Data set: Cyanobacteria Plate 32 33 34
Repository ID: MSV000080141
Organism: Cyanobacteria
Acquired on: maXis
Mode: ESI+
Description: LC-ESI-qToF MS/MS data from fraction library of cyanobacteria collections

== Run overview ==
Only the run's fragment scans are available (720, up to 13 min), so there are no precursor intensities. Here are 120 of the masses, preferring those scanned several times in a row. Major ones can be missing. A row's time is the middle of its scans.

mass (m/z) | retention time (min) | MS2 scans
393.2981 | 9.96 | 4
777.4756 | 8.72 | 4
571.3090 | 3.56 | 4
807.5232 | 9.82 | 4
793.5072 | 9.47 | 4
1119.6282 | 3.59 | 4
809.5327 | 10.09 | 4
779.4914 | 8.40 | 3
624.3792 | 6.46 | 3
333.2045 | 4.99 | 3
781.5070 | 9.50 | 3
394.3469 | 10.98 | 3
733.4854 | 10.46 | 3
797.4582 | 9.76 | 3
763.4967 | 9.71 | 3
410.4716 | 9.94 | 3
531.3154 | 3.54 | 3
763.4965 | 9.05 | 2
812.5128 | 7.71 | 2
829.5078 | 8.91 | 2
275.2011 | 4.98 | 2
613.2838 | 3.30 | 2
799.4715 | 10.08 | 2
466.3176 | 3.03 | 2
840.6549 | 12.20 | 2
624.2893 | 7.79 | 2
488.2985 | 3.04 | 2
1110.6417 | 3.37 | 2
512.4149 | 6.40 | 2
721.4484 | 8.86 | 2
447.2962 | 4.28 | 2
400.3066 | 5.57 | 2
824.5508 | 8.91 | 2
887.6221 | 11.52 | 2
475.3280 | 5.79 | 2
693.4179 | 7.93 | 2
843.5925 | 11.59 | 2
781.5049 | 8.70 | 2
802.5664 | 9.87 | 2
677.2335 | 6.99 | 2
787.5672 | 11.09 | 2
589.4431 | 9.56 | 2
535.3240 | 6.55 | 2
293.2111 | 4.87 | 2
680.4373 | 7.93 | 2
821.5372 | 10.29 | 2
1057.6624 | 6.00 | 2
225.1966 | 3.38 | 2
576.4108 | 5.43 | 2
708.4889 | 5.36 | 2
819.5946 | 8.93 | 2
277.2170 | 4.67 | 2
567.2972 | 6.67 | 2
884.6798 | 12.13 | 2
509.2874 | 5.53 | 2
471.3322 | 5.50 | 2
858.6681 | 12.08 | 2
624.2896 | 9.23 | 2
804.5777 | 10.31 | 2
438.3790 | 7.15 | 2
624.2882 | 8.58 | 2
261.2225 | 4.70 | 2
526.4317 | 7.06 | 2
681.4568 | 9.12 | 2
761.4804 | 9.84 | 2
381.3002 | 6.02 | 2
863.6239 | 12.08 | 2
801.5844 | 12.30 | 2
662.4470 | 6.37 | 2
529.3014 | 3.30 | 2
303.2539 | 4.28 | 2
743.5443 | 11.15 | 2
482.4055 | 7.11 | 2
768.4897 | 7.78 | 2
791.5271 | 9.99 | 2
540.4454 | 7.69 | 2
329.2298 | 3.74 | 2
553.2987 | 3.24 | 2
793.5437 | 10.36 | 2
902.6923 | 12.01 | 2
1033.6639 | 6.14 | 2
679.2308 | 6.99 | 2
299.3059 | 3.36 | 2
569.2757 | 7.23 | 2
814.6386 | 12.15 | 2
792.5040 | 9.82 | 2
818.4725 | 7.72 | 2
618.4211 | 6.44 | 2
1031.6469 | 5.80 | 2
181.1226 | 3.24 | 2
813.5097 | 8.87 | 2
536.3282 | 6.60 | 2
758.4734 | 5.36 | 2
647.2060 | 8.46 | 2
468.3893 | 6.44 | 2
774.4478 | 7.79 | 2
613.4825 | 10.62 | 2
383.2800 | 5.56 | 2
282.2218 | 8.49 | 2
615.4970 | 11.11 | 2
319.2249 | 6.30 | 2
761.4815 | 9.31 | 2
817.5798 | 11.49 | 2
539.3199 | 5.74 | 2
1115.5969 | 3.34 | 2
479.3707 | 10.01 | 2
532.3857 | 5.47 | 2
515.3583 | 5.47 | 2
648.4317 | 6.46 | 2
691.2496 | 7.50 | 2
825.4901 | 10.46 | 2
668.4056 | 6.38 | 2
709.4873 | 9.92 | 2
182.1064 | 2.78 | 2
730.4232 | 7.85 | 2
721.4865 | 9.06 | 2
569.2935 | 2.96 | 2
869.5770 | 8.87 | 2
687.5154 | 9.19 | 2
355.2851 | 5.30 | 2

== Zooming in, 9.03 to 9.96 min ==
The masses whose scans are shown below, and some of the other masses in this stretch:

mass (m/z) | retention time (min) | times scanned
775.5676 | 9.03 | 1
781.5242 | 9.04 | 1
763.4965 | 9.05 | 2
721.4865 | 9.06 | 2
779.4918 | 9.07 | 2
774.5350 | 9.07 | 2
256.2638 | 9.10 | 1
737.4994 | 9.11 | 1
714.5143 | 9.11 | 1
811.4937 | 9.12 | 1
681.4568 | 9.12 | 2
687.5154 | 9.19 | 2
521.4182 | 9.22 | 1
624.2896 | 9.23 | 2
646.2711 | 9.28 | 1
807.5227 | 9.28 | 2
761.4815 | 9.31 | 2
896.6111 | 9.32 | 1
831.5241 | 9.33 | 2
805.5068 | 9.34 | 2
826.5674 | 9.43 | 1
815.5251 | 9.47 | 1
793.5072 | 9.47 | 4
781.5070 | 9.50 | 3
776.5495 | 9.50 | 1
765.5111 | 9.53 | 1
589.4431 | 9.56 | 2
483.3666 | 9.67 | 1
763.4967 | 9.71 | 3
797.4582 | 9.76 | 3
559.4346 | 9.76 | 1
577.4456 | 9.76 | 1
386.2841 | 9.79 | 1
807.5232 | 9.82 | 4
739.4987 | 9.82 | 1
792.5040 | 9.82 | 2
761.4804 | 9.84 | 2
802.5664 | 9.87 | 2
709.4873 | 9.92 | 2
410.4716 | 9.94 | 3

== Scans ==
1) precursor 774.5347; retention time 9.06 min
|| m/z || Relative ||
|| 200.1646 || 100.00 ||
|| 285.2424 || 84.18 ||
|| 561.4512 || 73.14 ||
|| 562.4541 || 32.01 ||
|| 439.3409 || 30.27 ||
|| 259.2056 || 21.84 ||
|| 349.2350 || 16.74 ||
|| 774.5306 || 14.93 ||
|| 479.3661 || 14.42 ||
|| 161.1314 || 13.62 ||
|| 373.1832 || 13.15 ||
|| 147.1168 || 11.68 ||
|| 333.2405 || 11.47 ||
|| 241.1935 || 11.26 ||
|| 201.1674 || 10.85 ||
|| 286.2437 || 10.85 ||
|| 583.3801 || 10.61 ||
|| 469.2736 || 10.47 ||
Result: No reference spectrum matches. Formula: undetermined. By mass alone: 147.1168 C11H15+.

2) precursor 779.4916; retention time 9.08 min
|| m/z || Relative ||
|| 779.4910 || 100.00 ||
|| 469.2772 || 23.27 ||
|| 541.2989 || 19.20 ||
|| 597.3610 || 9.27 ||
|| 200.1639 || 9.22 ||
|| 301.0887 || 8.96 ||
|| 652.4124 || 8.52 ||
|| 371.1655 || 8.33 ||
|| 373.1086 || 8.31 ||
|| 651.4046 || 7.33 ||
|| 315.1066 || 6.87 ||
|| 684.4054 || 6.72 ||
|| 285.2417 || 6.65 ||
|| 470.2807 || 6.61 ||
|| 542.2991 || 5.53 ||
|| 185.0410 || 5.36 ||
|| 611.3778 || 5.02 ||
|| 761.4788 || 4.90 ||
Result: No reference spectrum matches. Formula: undetermined. Neutral losses: H2O to 761.4788.

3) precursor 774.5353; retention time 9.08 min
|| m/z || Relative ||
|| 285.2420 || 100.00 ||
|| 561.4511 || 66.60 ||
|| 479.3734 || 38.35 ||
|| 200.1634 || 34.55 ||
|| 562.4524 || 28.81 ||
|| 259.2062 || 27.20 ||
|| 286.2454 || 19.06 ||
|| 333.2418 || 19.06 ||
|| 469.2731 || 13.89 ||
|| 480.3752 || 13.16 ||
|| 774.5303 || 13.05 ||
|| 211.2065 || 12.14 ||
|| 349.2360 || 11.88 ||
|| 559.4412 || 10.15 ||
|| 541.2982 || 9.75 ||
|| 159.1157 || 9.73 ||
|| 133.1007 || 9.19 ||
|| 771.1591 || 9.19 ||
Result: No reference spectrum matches. Formula: undetermined. By mass alone: 133.1007 C10H13+.

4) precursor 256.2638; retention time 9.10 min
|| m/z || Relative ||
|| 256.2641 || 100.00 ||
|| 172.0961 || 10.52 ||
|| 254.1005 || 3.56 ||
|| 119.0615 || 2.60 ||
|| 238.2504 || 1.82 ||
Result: Tentative composition C16H34NO+.

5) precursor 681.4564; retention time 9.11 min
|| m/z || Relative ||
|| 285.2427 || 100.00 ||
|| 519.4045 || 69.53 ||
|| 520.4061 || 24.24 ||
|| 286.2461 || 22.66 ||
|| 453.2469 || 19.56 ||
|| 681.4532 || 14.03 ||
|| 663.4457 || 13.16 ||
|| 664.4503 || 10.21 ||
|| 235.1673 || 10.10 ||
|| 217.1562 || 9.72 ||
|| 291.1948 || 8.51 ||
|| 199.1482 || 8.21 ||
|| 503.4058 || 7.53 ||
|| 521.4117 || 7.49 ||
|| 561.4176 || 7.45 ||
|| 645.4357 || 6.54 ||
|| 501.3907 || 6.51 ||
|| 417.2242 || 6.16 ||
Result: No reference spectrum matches. Formula: undetermined. Neutral losses: H2O to 663.4457, C6H10O5 to 519.4045.

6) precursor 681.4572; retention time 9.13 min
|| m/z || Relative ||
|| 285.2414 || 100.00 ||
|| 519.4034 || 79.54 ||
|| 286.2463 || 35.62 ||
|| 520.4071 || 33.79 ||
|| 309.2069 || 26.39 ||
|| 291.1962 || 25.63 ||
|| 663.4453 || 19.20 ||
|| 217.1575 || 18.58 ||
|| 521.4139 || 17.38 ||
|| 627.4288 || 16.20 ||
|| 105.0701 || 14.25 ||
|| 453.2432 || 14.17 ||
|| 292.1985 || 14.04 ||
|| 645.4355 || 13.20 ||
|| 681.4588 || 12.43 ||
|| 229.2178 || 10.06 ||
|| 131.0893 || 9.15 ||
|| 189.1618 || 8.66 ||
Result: Tentative composition C38H65O10+. Estimated probability 0.59.
Peaks: 105.0701: C8H9+; 217.1575: C15H21O+; 285.2414: C17H33O3+; 291.1962: C18H27O3+; 309.2069: C18H29O4+; 519.4034: C32H55O5+; 627.4288: C38H59O7+ (3 H2O lost); 645.4355: C38H61O8+ (2 H2O lost); 663.4453: C38H63O9+ (H2O lost); 681.4588: precursor

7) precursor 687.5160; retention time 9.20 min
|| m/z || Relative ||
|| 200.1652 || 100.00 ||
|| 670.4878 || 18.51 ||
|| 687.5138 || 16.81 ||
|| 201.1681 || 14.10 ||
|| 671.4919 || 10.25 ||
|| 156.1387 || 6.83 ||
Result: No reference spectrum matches. Formula: undetermined. Neutral losses: NH3 to 670.4878. By mass alone: 156.1387 C9H18NO+.

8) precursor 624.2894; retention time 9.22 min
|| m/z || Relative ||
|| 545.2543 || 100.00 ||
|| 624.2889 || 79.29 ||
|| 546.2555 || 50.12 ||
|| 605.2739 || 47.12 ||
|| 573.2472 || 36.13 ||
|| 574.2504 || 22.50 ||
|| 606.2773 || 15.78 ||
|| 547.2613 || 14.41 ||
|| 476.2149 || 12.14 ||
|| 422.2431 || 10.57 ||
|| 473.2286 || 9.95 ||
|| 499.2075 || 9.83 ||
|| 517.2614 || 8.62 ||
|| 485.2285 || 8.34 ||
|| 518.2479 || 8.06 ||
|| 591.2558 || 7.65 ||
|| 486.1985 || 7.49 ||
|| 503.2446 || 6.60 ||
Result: C35H36F2N7O2+ fits the precursor's mass; [M+H]+ of C35H35F2N7O2. Structure not assigned.
Peaks: 499.2075: C28H25F2N6O+; 503.2446: C32H31N4O2+; 517.2614: C33H33N4O2+; 573.2472: C34H29F2N7+•; 574.2504: C34H30F2N7+; 605.2739: C35H33F2N7O+•; 624.2889: precursor

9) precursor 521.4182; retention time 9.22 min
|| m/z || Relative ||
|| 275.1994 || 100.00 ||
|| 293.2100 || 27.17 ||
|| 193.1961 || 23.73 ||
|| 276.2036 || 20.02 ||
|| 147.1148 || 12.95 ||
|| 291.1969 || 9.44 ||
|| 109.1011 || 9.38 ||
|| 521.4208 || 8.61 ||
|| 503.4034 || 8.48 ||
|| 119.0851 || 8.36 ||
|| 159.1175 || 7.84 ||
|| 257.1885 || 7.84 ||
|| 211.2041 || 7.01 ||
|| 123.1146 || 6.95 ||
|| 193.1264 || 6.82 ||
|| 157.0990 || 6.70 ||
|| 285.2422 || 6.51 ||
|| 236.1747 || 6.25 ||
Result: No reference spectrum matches. Formula candidates: C30H58NaO5+, score 0.09. By mass alone: 159.1175 C12H15+, 119.0851 C9H11+, 109.1011 C8H13+.

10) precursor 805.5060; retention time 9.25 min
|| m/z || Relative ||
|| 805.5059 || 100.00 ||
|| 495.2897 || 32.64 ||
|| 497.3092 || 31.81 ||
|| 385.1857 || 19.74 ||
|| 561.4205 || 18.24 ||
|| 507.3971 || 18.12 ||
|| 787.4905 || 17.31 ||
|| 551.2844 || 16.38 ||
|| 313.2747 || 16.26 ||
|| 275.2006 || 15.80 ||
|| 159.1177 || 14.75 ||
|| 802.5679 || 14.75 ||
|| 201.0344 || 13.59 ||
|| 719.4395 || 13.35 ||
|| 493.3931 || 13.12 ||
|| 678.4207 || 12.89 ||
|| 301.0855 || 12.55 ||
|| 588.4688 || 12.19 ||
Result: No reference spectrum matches. Formula: undetermined. Neutral losses: H2O to 787.4905. By mass alone: 159.1177 C12H15+.

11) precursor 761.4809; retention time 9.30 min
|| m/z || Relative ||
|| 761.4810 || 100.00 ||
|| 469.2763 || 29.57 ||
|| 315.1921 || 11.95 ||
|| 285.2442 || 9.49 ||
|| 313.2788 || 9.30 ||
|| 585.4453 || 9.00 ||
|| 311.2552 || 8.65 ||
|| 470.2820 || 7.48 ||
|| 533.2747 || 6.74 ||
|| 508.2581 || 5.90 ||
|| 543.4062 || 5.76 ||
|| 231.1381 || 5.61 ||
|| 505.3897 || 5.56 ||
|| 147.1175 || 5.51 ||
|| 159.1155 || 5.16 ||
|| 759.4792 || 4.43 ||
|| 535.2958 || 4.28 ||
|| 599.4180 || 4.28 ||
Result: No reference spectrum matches. Formula: undetermined. Neutral losses: C6H8O6 to 585.4453. By mass alone: 147.1175 C11H15+.

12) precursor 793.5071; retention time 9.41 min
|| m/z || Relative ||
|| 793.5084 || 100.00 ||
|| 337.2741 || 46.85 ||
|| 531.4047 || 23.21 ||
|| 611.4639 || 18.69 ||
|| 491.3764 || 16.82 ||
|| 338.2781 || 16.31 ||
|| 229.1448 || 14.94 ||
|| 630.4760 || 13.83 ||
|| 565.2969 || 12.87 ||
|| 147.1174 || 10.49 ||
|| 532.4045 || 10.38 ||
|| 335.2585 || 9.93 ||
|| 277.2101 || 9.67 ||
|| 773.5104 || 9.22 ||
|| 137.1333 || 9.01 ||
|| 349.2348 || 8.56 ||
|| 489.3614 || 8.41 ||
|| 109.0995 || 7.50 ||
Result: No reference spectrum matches. Formula: undetermined. By mass alone: 147.1174 C11H15+, 137.1333 C10H17+.

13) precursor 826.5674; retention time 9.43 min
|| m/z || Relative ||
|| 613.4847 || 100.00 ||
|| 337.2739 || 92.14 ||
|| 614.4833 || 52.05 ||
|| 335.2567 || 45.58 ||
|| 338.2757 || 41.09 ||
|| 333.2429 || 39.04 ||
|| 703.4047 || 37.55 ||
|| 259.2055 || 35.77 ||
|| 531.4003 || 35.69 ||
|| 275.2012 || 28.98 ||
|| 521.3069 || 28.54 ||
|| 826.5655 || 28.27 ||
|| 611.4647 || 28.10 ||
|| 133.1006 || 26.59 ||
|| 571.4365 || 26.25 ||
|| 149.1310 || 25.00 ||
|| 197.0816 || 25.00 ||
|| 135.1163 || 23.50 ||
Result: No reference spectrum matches. Formula: undetermined. By mass alone: 135.1163 C10H15+, 133.1006 C10H13+.

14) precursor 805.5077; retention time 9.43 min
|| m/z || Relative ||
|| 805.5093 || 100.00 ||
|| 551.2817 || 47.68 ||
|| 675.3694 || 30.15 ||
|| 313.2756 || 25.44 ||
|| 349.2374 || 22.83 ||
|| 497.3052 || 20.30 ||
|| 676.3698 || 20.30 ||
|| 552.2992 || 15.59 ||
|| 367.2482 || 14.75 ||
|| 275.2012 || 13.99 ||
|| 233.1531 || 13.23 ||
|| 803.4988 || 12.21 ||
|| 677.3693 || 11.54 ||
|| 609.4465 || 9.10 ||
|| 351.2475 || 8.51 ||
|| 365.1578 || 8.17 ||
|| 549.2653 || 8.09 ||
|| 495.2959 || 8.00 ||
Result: Tentative composition C43H74NaO12+. A better scan would help confirm this. Estimated probability 0.68.
Peaks: 233.1531: C15H21O2+; 275.2012: C18H27O2+; 313.2756: C19H37O3+; 349.2374: C21H33O4+; 367.2482: C21H35O5+; 497.3052: C25H46NaO8+; 549.2653: C27H42NaO10+; 609.4465: C37H62NaO5+; 675.3694: C35H56NaO11+; 805.5093: precursor

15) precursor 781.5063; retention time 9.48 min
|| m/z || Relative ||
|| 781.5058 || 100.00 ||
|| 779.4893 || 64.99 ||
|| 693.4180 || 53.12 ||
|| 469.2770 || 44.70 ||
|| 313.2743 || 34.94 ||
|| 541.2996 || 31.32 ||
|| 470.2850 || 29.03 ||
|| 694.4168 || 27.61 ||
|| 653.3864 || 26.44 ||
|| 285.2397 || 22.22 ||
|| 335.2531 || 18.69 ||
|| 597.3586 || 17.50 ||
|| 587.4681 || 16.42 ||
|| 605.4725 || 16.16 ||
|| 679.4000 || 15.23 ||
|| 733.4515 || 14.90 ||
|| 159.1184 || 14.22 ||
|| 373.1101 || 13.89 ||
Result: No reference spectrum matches. Formula: undetermined. Neutral losses: C6H8O6 to 605.4725.

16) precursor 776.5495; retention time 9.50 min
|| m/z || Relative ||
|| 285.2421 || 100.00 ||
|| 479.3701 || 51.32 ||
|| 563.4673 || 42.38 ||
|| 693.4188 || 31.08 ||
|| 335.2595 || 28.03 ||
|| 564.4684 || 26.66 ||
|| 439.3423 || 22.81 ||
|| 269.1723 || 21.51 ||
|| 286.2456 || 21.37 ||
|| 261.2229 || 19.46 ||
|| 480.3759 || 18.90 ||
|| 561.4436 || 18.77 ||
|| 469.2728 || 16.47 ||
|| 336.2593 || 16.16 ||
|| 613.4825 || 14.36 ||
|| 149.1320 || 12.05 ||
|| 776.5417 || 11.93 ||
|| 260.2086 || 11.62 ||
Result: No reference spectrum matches. Formula: undetermined. By mass alone: 149.1320 C11H17+.

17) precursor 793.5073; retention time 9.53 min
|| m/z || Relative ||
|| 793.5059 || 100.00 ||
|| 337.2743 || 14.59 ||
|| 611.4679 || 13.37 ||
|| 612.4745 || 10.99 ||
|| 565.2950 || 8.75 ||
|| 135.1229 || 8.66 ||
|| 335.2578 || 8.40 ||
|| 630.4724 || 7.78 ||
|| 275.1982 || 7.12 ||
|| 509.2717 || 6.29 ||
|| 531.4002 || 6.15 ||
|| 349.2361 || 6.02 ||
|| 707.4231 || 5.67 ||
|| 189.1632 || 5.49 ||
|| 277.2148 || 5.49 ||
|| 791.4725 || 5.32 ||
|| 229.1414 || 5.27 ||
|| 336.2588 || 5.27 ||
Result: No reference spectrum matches. Formula: undetermined.

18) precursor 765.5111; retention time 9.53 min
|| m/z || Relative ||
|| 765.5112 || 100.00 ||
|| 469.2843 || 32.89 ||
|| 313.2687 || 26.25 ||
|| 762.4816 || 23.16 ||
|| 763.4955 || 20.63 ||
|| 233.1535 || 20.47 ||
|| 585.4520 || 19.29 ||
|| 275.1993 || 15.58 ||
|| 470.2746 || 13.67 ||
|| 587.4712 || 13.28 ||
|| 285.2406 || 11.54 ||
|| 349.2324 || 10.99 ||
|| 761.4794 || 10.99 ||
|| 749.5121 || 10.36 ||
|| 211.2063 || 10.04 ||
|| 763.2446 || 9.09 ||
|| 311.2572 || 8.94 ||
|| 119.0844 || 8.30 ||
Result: Tentative composition C43H73O11+. A better scan would help confirm this.

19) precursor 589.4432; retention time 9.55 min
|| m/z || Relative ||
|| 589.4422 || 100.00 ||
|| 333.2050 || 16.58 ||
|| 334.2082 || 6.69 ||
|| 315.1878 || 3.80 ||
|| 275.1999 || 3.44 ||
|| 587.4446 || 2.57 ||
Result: Tentative composition C34H62NaO6+. A better scan would help confirm this. Estimated probability 0.75.
Peaks: 333.2050: C18H30NaO4+; 589.4422: precursor

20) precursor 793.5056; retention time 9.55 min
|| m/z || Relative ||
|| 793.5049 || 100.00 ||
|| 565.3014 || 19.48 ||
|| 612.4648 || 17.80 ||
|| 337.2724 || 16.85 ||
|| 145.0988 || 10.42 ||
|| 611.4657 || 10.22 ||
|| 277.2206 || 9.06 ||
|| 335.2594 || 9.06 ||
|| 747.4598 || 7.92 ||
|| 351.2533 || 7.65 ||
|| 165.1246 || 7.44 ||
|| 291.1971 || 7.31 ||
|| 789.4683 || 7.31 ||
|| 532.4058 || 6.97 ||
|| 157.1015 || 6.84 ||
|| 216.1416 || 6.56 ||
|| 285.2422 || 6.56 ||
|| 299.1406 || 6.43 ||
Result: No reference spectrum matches. Formula: undetermined. Neutral losses: C2H6O to 747.4598. By mass alone: 157.1015 C12H13+.

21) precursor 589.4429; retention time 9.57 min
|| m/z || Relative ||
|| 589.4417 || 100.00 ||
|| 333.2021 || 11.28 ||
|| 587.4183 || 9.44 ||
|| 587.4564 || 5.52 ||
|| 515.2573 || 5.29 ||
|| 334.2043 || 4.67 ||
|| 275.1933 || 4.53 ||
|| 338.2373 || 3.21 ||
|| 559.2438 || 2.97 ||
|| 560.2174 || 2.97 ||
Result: Tentative composition C34H62NaO6+. A better scan would help confirm this.

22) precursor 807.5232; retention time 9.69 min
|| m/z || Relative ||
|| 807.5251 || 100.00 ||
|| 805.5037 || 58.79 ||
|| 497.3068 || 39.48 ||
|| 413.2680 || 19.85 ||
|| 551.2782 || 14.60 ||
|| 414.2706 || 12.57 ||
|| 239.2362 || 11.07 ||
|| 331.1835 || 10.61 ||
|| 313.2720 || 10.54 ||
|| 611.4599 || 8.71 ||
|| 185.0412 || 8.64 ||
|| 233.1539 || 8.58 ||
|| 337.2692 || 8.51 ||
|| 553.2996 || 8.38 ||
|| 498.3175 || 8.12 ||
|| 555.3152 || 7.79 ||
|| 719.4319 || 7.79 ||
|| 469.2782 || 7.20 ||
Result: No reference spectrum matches. Formula: undetermined.

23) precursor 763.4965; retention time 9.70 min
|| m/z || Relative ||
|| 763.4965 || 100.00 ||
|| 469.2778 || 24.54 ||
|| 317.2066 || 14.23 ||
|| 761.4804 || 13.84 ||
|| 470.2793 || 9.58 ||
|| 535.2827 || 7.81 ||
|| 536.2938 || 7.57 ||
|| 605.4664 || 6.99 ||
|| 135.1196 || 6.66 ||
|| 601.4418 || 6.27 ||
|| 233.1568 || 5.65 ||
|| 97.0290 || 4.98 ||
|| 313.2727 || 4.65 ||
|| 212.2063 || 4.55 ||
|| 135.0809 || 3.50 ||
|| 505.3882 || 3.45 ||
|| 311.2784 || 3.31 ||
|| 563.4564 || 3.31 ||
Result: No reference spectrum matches. Formula: undetermined. Neutral losses: C6H10O5 to 601.4418. By mass alone: 135.0809 C9H11O+, 97.0290 C5H5O2+.

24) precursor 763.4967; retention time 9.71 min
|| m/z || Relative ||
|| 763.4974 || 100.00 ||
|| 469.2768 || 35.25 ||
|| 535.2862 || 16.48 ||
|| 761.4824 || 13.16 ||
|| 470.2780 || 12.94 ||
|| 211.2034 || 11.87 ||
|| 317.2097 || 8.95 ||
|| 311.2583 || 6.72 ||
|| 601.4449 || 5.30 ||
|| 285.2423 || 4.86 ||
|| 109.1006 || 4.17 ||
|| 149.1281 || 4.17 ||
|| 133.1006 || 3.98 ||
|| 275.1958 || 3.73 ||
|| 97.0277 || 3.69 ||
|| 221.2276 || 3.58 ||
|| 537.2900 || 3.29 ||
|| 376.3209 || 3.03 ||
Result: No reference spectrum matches. Formula: undetermined. Neutral losses: C6H10O5 to 601.4449. By mass alone: 149.1281 C6H17N2O2+, 133.1006 C10H13+, 109.1006 C8H13+.

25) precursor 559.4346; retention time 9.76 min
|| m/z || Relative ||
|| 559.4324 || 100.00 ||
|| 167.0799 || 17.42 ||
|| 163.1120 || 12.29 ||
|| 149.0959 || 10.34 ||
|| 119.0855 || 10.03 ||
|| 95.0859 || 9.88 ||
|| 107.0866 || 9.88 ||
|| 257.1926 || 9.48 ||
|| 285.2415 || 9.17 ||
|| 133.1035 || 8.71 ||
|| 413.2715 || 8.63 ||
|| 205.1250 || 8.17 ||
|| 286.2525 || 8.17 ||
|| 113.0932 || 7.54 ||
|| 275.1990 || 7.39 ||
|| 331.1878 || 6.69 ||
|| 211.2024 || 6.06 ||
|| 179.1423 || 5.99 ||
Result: Tentative composition C35H59O5+. A better scan would help confirm this.

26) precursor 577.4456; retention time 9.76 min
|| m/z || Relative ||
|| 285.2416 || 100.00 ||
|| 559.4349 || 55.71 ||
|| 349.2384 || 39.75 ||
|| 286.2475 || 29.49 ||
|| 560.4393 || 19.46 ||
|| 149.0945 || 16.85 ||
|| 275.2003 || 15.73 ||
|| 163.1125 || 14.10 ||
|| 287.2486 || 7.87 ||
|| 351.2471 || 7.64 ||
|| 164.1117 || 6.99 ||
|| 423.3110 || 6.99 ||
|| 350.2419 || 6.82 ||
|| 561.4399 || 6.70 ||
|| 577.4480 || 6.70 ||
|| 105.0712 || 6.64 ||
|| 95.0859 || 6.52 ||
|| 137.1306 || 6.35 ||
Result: Tentative composition C35H61O6+. Estimated probability 0.81.
Peaks: 95.0859: C7H11+; 163.1125: C11H15O+; 275.2003: C18H27O2+; 285.2416: C17H33O3+; 349.2384: C21H33O4+; 423.3110: C25H43O5+; 559.4349: C35H59O5+ (H2O lost); 577.4480: precursor

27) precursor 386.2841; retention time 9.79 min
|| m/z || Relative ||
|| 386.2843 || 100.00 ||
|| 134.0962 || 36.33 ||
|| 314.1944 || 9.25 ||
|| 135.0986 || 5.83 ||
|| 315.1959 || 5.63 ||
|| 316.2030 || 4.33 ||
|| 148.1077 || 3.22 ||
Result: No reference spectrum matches. Formula: undetermined. By mass alone: 148.1077 C5H14N3O2+, 134.0962 C9H12N+.

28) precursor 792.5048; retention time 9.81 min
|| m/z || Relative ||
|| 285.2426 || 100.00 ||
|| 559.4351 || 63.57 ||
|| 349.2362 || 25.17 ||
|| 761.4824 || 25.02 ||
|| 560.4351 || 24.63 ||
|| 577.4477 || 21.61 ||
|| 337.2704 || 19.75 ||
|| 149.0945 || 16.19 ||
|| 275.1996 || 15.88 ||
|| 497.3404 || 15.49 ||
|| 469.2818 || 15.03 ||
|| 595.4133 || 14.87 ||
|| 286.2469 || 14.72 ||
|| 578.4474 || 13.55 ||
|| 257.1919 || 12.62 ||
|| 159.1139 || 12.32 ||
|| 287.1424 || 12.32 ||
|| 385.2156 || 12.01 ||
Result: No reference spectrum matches. Formula: undetermined.

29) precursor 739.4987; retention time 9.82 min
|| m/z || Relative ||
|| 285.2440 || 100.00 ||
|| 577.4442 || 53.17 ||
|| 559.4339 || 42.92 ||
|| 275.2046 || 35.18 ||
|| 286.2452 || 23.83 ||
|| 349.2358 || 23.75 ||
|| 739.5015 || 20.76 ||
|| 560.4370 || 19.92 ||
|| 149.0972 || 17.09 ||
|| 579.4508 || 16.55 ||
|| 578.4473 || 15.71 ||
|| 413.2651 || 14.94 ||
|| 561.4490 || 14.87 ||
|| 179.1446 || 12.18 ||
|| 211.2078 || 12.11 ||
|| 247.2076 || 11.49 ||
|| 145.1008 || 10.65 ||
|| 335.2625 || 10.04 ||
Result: Tentative composition C41H71O11+. Estimated probability 0.59.
Peaks: 145.1008: C11H13+; 285.2440: C17H33O3+; 349.2358: C21H33O4+; 559.4339: C35H59O5+; 561.4490: C35H61O5+; 577.4442: C35H61O6+; 739.5015: precursor

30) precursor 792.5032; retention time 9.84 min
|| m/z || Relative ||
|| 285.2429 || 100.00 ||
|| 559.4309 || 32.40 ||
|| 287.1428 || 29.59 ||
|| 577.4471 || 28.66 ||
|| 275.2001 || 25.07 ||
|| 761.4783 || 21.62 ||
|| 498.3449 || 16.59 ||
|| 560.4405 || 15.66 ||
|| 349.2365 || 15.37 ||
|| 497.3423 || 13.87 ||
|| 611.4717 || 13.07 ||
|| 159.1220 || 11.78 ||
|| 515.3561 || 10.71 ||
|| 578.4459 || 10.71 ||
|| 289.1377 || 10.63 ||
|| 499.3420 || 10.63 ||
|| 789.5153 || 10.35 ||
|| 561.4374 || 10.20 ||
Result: Tentative composition C40H75NO12P+. Estimated probability 0.60.
Peaks: 275.2001: C18H27O2+; 285.2429: C17H33O3+; 287.1428: C21H19O+; 349.2365: C21H33O4+; 498.3449: C27H48NO7+; 515.3561: C28H51O8+; 560.4405: C31H63NO5P+; 577.4471: C35H61O6+; 761.4783: C39H72NO11P+•

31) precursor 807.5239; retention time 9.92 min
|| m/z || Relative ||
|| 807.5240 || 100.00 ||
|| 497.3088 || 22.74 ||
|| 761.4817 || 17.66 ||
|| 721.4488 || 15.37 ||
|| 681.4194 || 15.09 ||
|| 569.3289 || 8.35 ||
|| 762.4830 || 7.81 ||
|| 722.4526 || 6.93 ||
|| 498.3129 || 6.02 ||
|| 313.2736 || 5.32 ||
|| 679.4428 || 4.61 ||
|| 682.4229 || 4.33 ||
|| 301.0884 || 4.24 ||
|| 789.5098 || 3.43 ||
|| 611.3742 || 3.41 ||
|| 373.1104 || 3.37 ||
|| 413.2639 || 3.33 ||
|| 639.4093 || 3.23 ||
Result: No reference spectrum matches. Formula: undetermined. Neutral losses: H2O to 789.5098, C2H6O to 761.4817.

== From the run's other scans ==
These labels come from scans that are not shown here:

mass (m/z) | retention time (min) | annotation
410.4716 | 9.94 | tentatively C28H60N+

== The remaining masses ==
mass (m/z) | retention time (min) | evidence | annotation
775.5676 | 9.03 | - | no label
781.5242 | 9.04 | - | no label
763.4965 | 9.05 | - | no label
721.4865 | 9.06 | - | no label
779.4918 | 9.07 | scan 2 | no label
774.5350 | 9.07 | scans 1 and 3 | no label
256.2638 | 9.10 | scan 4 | tentatively C16H34NO+
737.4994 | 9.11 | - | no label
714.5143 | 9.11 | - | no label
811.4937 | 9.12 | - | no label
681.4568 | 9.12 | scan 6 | tentatively C38H65O10+
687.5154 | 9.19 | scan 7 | no label
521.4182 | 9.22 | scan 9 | no label
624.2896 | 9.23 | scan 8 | probably C35H35F2N7O2 [M+H]+
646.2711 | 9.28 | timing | probably [M+Na]+ of the molecule that gives 624.2896 (C35H35F2N7O2)
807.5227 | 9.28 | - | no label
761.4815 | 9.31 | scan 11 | no label
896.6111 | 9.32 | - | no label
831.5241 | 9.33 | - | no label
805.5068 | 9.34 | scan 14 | tentatively C43H74NaO12+
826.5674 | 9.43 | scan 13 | no label
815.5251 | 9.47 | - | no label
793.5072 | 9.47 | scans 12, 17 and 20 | no label
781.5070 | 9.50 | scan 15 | no label
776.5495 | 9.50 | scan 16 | no label
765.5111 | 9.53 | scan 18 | tentatively C43H73O11+
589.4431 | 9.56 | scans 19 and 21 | tentatively C34H62NaO6+
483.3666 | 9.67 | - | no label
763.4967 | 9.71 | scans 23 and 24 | no label
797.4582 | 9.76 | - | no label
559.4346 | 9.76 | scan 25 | tentatively C35H59O5+
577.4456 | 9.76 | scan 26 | tentatively C35H61O6+
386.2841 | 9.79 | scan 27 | no label
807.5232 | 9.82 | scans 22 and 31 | no label
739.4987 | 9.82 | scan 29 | tentatively C41H71O11+
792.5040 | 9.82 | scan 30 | tentatively C40H75NO12P+
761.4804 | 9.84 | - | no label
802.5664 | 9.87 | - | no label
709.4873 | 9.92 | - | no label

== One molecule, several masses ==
- At 9.23 min, 2 masses probably come from one molecule, C35H35F2N7O2: 624.2896 [M+H]+ and 646.2711 [M+Na]+.